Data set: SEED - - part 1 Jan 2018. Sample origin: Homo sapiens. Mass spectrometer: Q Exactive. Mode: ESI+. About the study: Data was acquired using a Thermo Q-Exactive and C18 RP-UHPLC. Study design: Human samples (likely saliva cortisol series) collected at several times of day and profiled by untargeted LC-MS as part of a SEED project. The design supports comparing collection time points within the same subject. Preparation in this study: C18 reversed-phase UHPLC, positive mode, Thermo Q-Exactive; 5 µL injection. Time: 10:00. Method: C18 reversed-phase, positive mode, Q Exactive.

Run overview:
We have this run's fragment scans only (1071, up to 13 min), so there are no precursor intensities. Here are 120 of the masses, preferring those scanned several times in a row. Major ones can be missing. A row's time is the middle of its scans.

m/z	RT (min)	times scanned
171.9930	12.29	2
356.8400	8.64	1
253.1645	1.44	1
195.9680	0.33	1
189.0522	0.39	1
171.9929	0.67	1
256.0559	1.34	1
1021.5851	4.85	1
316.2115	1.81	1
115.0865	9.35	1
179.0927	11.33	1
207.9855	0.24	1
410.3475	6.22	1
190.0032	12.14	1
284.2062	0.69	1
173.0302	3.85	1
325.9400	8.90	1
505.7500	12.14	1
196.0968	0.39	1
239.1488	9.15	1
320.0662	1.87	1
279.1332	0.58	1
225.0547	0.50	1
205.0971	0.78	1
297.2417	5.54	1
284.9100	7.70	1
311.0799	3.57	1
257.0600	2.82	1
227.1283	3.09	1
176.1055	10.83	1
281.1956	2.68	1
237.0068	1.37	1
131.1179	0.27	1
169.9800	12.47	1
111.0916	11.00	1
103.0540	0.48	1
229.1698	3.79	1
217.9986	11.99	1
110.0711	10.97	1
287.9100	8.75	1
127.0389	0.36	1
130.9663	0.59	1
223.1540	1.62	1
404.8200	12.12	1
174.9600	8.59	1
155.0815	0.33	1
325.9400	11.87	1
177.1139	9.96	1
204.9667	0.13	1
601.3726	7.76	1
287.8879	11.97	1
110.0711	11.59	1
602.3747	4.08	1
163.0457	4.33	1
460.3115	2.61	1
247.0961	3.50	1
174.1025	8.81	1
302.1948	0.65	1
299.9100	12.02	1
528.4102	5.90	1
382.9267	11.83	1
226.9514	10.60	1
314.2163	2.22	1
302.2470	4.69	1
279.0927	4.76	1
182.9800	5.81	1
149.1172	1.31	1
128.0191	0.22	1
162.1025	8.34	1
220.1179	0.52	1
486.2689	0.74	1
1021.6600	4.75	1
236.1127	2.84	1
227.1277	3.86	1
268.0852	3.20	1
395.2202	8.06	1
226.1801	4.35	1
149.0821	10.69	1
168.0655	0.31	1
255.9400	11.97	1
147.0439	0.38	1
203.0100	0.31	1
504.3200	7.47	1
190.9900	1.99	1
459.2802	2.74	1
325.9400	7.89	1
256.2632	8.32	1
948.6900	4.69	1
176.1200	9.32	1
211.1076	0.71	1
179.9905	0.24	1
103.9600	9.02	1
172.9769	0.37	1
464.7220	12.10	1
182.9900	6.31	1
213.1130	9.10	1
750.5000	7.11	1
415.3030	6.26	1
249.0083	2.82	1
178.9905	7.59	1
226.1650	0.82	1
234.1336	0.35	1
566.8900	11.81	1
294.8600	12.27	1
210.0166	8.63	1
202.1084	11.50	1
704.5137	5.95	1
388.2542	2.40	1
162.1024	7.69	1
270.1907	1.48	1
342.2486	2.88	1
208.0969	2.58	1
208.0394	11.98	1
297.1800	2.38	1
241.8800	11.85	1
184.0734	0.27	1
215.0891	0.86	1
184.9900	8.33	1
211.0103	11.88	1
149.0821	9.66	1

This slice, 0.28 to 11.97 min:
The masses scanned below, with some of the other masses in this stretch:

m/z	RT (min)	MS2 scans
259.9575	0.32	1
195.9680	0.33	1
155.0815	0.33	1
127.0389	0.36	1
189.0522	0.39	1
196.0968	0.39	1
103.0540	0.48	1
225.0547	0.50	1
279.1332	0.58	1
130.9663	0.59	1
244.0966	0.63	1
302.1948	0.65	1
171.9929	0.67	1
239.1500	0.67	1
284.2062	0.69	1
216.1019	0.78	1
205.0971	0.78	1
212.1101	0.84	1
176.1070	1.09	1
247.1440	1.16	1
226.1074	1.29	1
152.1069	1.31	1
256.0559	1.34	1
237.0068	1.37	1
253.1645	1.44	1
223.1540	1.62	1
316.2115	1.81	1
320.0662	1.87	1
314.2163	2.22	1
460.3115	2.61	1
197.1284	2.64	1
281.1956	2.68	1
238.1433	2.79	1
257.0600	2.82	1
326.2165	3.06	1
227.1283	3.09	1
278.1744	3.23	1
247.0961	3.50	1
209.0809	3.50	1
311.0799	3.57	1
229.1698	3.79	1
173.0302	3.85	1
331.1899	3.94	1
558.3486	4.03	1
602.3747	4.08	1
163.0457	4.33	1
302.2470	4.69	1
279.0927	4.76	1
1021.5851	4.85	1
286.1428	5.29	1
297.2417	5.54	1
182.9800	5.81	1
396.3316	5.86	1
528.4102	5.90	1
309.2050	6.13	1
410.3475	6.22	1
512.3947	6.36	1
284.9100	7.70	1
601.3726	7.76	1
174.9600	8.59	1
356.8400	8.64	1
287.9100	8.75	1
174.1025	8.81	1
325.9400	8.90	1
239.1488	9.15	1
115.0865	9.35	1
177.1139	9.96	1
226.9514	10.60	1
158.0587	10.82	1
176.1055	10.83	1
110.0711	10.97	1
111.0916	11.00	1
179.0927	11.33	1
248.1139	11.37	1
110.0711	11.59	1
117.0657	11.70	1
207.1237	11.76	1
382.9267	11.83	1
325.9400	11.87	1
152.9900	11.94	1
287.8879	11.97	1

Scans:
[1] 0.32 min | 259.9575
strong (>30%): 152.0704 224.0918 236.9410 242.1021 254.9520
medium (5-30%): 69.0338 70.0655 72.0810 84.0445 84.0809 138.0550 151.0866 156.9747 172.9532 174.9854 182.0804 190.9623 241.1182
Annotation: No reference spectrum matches. Formula: undetermined.

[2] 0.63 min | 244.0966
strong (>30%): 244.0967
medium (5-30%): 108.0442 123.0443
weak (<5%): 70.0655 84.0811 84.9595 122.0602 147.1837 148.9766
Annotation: Ion C14H14NO3+, likely [M+H]+ of C14H13NO3; structure open. (p = 0.75).
Assigned peaks: m/z 70.0655 C4H8N+ (loss of C10H6O3); m/z 108.0442 C6H6NO+ (loss of C8H8O2); m/z 122.0602 C7H8NO+ (loss of C7H6O2); m/z 123.0443 C7H7O2+ (loss of C7H7NO); m/z 244.0967 precursor

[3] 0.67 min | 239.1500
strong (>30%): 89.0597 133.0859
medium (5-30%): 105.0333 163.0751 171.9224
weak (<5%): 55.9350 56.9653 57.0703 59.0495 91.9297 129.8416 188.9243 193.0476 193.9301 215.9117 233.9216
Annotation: Composition C10H23O6+; not identified further. Possibly formed in the source. (p = 1.00).
Assigned peaks: m/z 59.0495 C3H7O+ (loss of C7H16O5); m/z 89.0597 C4H9O2+ (loss of C6H14O4); m/z 105.0333 C7H5O+; m/z 133.0859 C6H13O3+ (loss of C4H10O3)

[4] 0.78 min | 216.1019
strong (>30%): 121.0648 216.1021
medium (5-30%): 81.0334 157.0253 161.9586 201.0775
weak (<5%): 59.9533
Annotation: Composition C13H14NO2+; not identified further. (p = 0.99).
Assigned peaks: m/z 81.0334 C5H5O+ (loss of C8H9NO); m/z 121.0648 C8H9O+ (loss of C5H5NO); m/z 201.0775 C12H11NO2+•; m/z 216.1021 precursor

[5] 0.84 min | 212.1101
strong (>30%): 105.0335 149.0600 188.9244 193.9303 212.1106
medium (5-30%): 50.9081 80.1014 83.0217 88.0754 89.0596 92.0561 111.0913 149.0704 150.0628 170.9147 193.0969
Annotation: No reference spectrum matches. Formula: undetermined. By mass alone: 88.0754 C4H10NO+.

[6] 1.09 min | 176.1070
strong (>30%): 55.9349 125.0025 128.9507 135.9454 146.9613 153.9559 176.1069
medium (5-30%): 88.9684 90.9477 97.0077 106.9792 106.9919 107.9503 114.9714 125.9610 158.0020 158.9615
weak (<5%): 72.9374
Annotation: Best ion formula, uncertain: C11H14NO+. This ion alone may not settle the call. Much of the strong signal is not assigned to this ion.

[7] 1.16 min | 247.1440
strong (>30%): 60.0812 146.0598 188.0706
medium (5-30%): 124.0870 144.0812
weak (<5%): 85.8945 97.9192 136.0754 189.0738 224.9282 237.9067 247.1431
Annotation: Composition C14H19N2O2+; not identified further. (p = 1.00).
Assigned peaks: m/z 60.0812 C3H10N+ (loss of C11H9NO2); m/z 144.0812 C10H10N+ (loss of C4H9NO2); m/z 146.0598 C9H8NO+ (loss of C5H11NO); m/z 188.0706 C11H10NO2+ (loss of C3H9N); m/z 247.1431 precursor

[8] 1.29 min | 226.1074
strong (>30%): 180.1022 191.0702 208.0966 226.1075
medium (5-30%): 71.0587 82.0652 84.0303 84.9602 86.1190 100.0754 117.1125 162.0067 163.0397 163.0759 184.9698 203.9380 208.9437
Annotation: Composition C11H16NO4+; not identified further. (p = 0.99).
Assigned peaks: m/z 82.0652 C5H8N+ (loss of C6H8O4); m/z 100.0754 C5H10NO+ (loss of C6H6O3); m/z 163.0397 C9H7O3+; m/z 163.0759 C10H11O2+ (loss of CH5NO2); m/z 180.1022 C10H14NO2+ (loss of CH2O2); m/z 191.0702 C11H11O3+ (loss of H2O + NH3); m/z 208.0966 C11H14NO3+ (loss of H2O); m/z 226.1075 precursor

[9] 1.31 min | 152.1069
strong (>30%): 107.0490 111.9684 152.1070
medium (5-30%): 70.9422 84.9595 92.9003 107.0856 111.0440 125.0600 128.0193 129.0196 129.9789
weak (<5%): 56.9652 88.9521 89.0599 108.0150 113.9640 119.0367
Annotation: Composition C9H14NO+; not identified further.

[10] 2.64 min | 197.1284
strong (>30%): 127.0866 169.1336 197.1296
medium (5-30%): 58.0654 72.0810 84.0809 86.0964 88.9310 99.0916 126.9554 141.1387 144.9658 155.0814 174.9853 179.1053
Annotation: Composition C10H17N2O2+; not identified further. (p = 0.99).
Assigned peaks: m/z 58.0654 C3H8N+ (loss of C7H9NO2); m/z 72.0810 C4H10N+ (loss of C6H7NO2); m/z 84.0809 C5H10N+ (loss of C5H7NO2); m/z 86.0964 C5H12N+ (loss of C5H5NO2); m/z 99.0916 C5H11N2+ (loss of C5H6O2); m/z 127.0866 C6H11N2O+ (loss of C4H6O); m/z 141.1387 C8H17N2+ (loss of C2O2); m/z 155.0814 C7H11N2O2+ (loss of C3H6); m/z 169.1336 C9H17N2O+ (loss of CO); m/z 197.1296 precursor

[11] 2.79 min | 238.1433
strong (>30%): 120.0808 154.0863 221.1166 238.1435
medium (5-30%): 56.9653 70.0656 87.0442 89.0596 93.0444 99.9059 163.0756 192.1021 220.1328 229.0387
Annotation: Composition C13H20NO3+; not identified further. (p = 0.98).
Assigned peaks: m/z 70.0656 C4H8N+ (loss of C9H12O3); m/z 87.0442 C4H7O2+ (loss of C9H13NO); m/z 120.0808 C8H10N+ (loss of C5H10O3); m/z 154.0863 C8H12NO2+ (loss of C5H8O); m/z 163.0756 C10H11O2+ (loss of C3H9NO); m/z 192.1021 C11H14NO2+ (loss of C2H6O); m/z 220.1328 C13H18NO2+ (loss of H2O); m/z 221.1166 C13H17O3+ (loss of NH3); m/z 238.1435 precursor

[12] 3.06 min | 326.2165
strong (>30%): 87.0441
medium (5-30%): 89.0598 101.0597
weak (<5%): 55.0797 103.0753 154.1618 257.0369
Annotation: Ion C14H32NO7+, likely [M+NH4]+ of C14H28O7; structure open. (p = 0.94).
Candidates for C14H28O7 [M+NH4]+, with the chance of each: CCOCCOCCOCCOCCOCCOC(C)=O 0.10; something else 0.90
Assigned peaks: m/z 87.0441 C4H7O2+; m/z 89.0598 C4H9O2+; m/z 101.0597 C5H9O2+

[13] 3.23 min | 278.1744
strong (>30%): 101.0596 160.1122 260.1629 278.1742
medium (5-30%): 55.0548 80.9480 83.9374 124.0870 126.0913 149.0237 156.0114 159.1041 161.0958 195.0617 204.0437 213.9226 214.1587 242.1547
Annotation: Ion C16H24NO3+, likely [M+H]+ of C16H23NO3; structure open. (p = 0.98).
Assigned peaks: m/z 55.0548 C4H7+; m/z 101.0596 C5H9O2+ (loss of C11H15NO); m/z 126.0913 C7H12NO+ (loss of C9H12O2); m/z 149.0237 C8H5O3+ (loss of C8H19N); m/z 159.1041 C11H13N+•; m/z 160.1122 C11H14N+ (loss of C5H10O3); m/z 161.0958 C11H13O+ (loss of C5H11NO2); m/z 214.1587 C15H20N+ (loss of CH2O2 + H2O); m/z 242.1547 C16H20NO+ (loss of 2 H2O); m/z 278.1742 precursor

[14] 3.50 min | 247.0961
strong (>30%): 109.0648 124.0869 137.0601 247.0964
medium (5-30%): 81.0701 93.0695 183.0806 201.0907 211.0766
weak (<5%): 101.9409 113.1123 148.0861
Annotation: Ion C14H15O4+, likely [M+H]+ of C14H14O4; structure open. (p = 0.79).
Assigned peaks: m/z 81.0701 C6H9+ (loss of C8H6O4); m/z 93.0695 C7H9+ (loss of C7H6O4); m/z 109.0648 C7H9O+ (loss of C7H6O3); m/z 137.0601 C8H9O2+ (loss of C6H6O2); m/z 183.0806 C13H11O+ (loss of CH2O2 + H2O); m/z 201.0907 C13H13O2+ (loss of CH2O2); m/z 247.0964 precursor

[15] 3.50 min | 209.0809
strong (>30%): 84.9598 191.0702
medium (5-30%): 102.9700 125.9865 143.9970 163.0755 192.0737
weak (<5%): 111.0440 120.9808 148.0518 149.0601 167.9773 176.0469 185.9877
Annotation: Ion C11H13O4+, likely [M+H]+ of C11H12O4; structure open. (p = 0.98).
Candidates for C11H12O4 [M+H]+, with the chance of each: 3,5-Dimethoxycinnamic acid, COc1cc(C=CC(=O)O)cc(OC)c1 0.06; 2,5-Dimethoxycinnamic acid, COc1ccc(OC)c(C=CC(=O)O)c1 0.05; 3,4-Dimethoxycinnamic acid, COc1ccc(C=CC(=O)O)cc1OC 0.03; something else 0.86
Assigned peaks: m/z 149.0601 C9H9O2+ (loss of C2H4O2); m/z 163.0755 C10H11O2+ (loss of CH2O2); m/z 191.0702 C11H11O3+ (loss of H2O)

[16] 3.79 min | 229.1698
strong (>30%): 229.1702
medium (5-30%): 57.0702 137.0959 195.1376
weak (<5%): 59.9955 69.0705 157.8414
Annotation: Best ion formula, uncertain: C15H21N2+.

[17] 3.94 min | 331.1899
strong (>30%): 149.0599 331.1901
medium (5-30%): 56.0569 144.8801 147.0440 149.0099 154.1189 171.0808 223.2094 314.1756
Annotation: Composition C20H27O4+; not identified further. (p = 0.94).
Candidates for C20H26O4 [M+H]+, with the chance of each: C=CCOC(=O)C(CC=C)C(c1ccc(OC)cc1O)C1(C)CC1 0.20; C=C(C)CCOC(=O)C=Cc1ccc(OC)c(OCC=C(C)C)c1 0.08; something else 0.72
Assigned peaks: m/z 147.0440 C9H7O2+ (loss of C11H20O2); m/z 149.0599 C9H9O2+ (loss of C11H18O2); m/z 171.0808 C12H11O+ (loss of C8H16O3); m/z 331.1901 precursor

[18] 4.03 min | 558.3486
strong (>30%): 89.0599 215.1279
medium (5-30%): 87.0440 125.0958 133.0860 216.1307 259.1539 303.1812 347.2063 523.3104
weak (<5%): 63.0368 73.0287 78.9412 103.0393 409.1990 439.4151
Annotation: Ion C25H52NO12+, likely [M+NH4]+ of C25H48O12; structure open. (p = 0.97).
Candidates for C25H48O12 [M+NH4]+, with the chance of each: O=C(O)CCCCCCCC(=O)OCCOCCOCCOCCOCCOCCOCCOCCO (in silico) 0.13; O=C(CCCCCCCC(=O)OCCOCCOCCOCCO)OCCOCCOCCOCCO (in silico) 0.09; something else 0.78
Assigned peaks: m/z 87.0440 C4H7O2+; m/z 89.0599 C4H9O2+; m/z 103.0393 C4H7O3+; m/z 125.0958 C8H13O+; m/z 133.0860 C6H13O3+; m/z 215.1279 C11H19O4+; m/z 259.1539 C13H23O5+; m/z 303.1812 C15H27O6+; m/z 523.3104 C25H47O11+ (loss of H2O + NH3)

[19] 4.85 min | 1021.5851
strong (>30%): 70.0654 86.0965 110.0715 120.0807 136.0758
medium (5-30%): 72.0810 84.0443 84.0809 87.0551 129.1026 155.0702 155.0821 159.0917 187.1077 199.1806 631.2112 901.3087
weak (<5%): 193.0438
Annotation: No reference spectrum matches. Formula: undetermined. By mass alone: 159.0917 C10H11N2+, 155.0702 C8H11O3+, 136.0758 C8H10NO+, 129.1026 C6H13N2O+, 120.0807 C8H10N+, 110.0715 C5H8N3+, 87.0551 C3H7N2O+, 86.0965 C5H12N+, 84.0809 C5H10N+, 84.0443 C4H6NO+, 72.0810 C4H10N+, 70.0654 C4H8N+. Often a marker: 159.0917 (tryptophan immonium), 136.0758 (tyrosine immonium), 120.0807 (phenylalanine immonium); isomers are possible.

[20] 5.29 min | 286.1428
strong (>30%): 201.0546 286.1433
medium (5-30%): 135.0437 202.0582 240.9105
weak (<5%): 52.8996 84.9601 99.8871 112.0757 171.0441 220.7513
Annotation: Composition C17H20NO3+; not identified further. (p = 1.00). Class: Benzodioxoles.
Assigned peaks: m/z 112.0757 C6H10NO+ (loss of C11H10O2); m/z 135.0437 C8H7O2+ (loss of C9H13NO); m/z 201.0546 C12H9O3+ (loss of C5H11N); m/z 286.1433 precursor

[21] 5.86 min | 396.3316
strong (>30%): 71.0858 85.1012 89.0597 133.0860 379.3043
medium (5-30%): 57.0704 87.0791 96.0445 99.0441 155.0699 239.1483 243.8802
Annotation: Ion C20H46NO6+, likely [M+NH4]+ of C20H42O6; structure open. (p = 0.97).
Candidates for C20H42O6 [M+NH4]+, with the chance of each: 2-[2-[2-[2-(2-decoxyethoxy)ethoxy]ethoxy]ethoxy]ethanol, CCCCCCCCCCOCCOCCOCCOCCOCCO 0.18; CCC(C)CCCCCCOCCOCCOCCOCCOCCO 0.08; CC(C)CCCC(C)CCOCCOCCOCCOCCOCCO 0.07; CCCCCCC(C)CCOCCOCCOCCOCCOCCO 0.05; CCCCC(C)CCCCOCCOCCOCCOCCOCCO 0.04; something else 0.58
Assigned peaks: m/z 57.0704 C4H9+; m/z 71.0858 C5H11+; m/z 85.1012 C6H13+; m/z 89.0597 C4H9O2+; m/z 99.0441 C5H7O2+; m/z 133.0860 C6H13O3+; m/z 155.0699 C8H11O3+; m/z 239.1483 C10H23O6+ (loss of C10H23N); m/z 379.3043 C20H43O6+ (loss of NH3)

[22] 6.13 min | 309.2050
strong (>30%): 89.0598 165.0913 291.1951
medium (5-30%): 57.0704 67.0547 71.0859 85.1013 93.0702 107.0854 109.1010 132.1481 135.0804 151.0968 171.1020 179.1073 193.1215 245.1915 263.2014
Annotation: Best ion formula, uncertain: C18H29O4+. (p = 0.56).
Assigned peaks: m/z 57.0704 C4H9+; m/z 67.0547 C5H7+; m/z 71.0859 C5H11+; m/z 85.1013 C6H13+; m/z 93.0702 C7H9+; m/z 107.0854 C8H11+; m/z 109.1010 C8H13+; m/z 135.0804 C9H11O+ (loss of C9H18O3); m/z 151.0968 C6H15O4+ (loss of C12H14); m/z 165.0913 C10H13O2+ (loss of C8H16O2); m/z 171.1020 C9H15O3+ (loss of C9H14O); m/z 179.1073 C11H15O2+ (loss of C7H14O2); m/z 193.1215 C12H17O2+ (loss of C6H12O2); m/z 263.2014 C17H27O2+ (loss of CH2O2); m/z 291.1951 C18H27O3+ (loss of H2O)

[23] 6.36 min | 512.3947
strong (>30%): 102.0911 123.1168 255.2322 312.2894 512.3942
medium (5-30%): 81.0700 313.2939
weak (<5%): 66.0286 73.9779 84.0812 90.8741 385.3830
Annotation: Best ion formula, uncertain: C29H54NO6+. (p = 0.77).
Assigned peaks: m/z 81.0700 C6H9+; m/z 102.0911 C5H12NO+; m/z 123.1168 C9H15+; m/z 255.2322 C16H31O2+; m/z 312.2894 C19H38NO2+; m/z 385.3830 C28H49+ (loss of CH5NO6); m/z 512.3942 precursor

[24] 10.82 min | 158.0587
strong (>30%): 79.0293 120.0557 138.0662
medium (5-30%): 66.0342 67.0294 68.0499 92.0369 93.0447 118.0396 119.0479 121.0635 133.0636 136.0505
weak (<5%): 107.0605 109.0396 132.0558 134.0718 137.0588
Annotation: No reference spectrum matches. Formula: undetermined. By mass alone: 118.0396 C6H4N3+, 68.0499 C4H6N+, 66.0342 C4H4N+.

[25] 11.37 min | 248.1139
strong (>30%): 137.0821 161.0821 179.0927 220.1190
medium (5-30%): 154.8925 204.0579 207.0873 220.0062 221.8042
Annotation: Best ion formula, uncertain: C11H14N5O2+. (p = 0.61).
Assigned peaks: m/z 137.0821 C6H9N4+ (loss of C5H5NO2); m/z 161.0821 C8H9N4+ (loss of C3H5NO2); m/z 179.0927 C8H11N4O+ (loss of C3H3NO); m/z 207.0873 C9H11N4O2+ (loss of C2H3N); m/z 220.1190 C10H14N5O+ (loss of CO)

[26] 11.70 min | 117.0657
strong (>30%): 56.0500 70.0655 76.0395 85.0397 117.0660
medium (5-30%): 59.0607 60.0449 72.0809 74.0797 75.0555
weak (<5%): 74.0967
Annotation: Composition C4H9N2O2+; not identified further. (p = 1.00).
Assigned peaks: m/z 56.0500 C3H6N+ (loss of CH3NO2); m/z 59.0607 C2H7N2+ (loss of C2H2O2); m/z 60.0449 C2H6NO+ (loss of C2H3NO); m/z 75.0555 C2H7N2O+ (loss of C2H2O); m/z 76.0395 C2H6NO2+ (loss of C2H3N); m/z 85.0397 C3H5N2O+ (loss of CH4O); m/z 117.0660 precursor

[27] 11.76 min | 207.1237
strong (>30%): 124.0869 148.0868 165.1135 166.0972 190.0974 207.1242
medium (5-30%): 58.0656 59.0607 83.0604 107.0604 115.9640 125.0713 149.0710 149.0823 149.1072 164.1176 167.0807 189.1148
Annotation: Composition C10H15N4O+; not identified further. (p = 1.00).
Assigned peaks: m/z 58.0656 C3H8N+ (loss of C7H7N3O); m/z 59.0607 C2H7N2+ (loss of C8H8N2O); m/z 83.0604 C4H7N2+ (loss of C6H8N2O); m/z 107.0604 C6H7N2+ (loss of C4H8N2O); m/z 124.0869 C6H10N3+ (loss of C4H5NO); m/z 125.0713 C6H9N2O+ (loss of C4H6N2); m/z 148.0868 C8H10N3+ (loss of C2H5NO); m/z 149.0710 C8H9N2O+ (loss of C2H6N2); m/z 149.0823 C7H9N4+ (loss of C3H6O); m/z 149.1072 C9H13N2+ (loss of CH2N2O); m/z 164.1176 C9H14N3+ (loss of HNCO); m/z 165.1135 C8H13N4+ (loss of C2H2O); m/z 166.0972 C8H12N3O+ (loss of C2H3N); m/z 190.0974 C10H12N3O+ (loss of NH3); m/z 207.1242 precursor

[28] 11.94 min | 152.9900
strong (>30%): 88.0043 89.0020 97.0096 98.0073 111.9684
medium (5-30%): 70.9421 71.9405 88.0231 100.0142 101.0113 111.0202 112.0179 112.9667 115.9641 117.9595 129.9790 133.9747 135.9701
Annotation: Reads as inorganic or metal-containing ion. This scan alone may not settle the call. (p = 0.78)

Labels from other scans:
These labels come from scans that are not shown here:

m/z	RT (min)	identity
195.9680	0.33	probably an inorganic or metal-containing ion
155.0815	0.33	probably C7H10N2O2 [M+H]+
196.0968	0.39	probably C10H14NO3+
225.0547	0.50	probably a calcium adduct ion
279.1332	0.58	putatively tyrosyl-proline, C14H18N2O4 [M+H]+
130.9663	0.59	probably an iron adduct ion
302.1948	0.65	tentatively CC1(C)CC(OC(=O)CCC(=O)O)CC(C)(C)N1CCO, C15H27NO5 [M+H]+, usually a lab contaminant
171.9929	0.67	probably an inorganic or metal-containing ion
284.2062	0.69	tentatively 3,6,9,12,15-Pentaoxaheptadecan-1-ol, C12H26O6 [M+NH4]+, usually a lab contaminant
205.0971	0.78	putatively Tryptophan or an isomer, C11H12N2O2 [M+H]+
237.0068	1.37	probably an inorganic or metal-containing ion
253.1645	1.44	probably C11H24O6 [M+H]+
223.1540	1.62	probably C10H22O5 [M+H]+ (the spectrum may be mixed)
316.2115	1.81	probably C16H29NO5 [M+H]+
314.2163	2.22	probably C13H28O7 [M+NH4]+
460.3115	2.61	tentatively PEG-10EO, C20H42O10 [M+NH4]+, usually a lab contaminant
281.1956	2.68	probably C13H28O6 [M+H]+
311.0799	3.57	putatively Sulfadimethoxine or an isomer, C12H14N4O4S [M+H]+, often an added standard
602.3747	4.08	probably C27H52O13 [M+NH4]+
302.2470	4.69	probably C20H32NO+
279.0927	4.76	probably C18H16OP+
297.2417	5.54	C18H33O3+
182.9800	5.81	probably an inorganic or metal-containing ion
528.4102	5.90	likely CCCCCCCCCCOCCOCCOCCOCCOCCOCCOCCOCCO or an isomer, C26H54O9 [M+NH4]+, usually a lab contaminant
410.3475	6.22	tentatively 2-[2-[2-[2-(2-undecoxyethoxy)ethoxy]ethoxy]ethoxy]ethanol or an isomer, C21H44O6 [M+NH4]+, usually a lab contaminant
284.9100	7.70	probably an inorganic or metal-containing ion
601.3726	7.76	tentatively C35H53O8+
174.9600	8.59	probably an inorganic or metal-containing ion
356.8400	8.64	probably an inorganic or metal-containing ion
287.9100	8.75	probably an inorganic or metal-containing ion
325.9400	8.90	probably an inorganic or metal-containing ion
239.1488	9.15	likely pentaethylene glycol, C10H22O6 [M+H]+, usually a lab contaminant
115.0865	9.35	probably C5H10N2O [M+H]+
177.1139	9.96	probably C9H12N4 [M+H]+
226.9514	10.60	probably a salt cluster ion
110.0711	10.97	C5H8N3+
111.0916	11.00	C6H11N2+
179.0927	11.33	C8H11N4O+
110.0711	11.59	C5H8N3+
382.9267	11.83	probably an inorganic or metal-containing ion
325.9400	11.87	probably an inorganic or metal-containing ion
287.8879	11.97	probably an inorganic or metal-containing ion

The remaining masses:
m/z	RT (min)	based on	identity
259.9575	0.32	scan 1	unlabelled
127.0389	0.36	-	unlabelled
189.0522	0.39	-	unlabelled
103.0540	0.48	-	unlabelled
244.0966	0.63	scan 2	probably C14H13NO3 [M+H]+
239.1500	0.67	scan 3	C10H23O6+
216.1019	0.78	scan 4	C13H14NO2+
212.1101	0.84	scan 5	unlabelled
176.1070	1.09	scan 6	tentatively C11H14NO+ (the spectrum may be mixed)
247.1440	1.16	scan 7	C14H19N2O2+
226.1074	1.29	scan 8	C11H16NO4+
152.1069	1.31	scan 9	probably C9H14NO+
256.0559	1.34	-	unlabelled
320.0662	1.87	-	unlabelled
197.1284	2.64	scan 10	C10H17N2O2+
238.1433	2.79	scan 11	C13H20NO3+
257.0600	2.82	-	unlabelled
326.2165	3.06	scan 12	probably C14H28O7 [M+NH4]+
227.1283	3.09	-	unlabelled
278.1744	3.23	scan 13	probably C16H23NO3 [M+H]+
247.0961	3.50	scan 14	probably C14H14O4 [M+H]+
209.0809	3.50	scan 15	probably C11H12O4 [M+H]+
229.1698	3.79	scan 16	tentatively C15H21N2+
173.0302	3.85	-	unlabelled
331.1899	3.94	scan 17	C20H27O4+
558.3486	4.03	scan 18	probably C25H48O12 [M+NH4]+
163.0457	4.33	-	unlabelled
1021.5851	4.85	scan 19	unlabelled
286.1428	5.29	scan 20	C17H20NO3+
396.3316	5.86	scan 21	probably C20H42O6 [M+NH4]+
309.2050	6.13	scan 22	tentatively C18H29O4+
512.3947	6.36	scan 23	tentatively C29H54NO6+
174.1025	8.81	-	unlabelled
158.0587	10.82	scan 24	unlabelled
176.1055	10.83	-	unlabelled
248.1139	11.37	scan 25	tentatively C11H14N5O2+
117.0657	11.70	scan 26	C4H9N2O2+
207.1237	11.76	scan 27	C10H15N4O+
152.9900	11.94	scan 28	probably an inorganic or metal-containing ion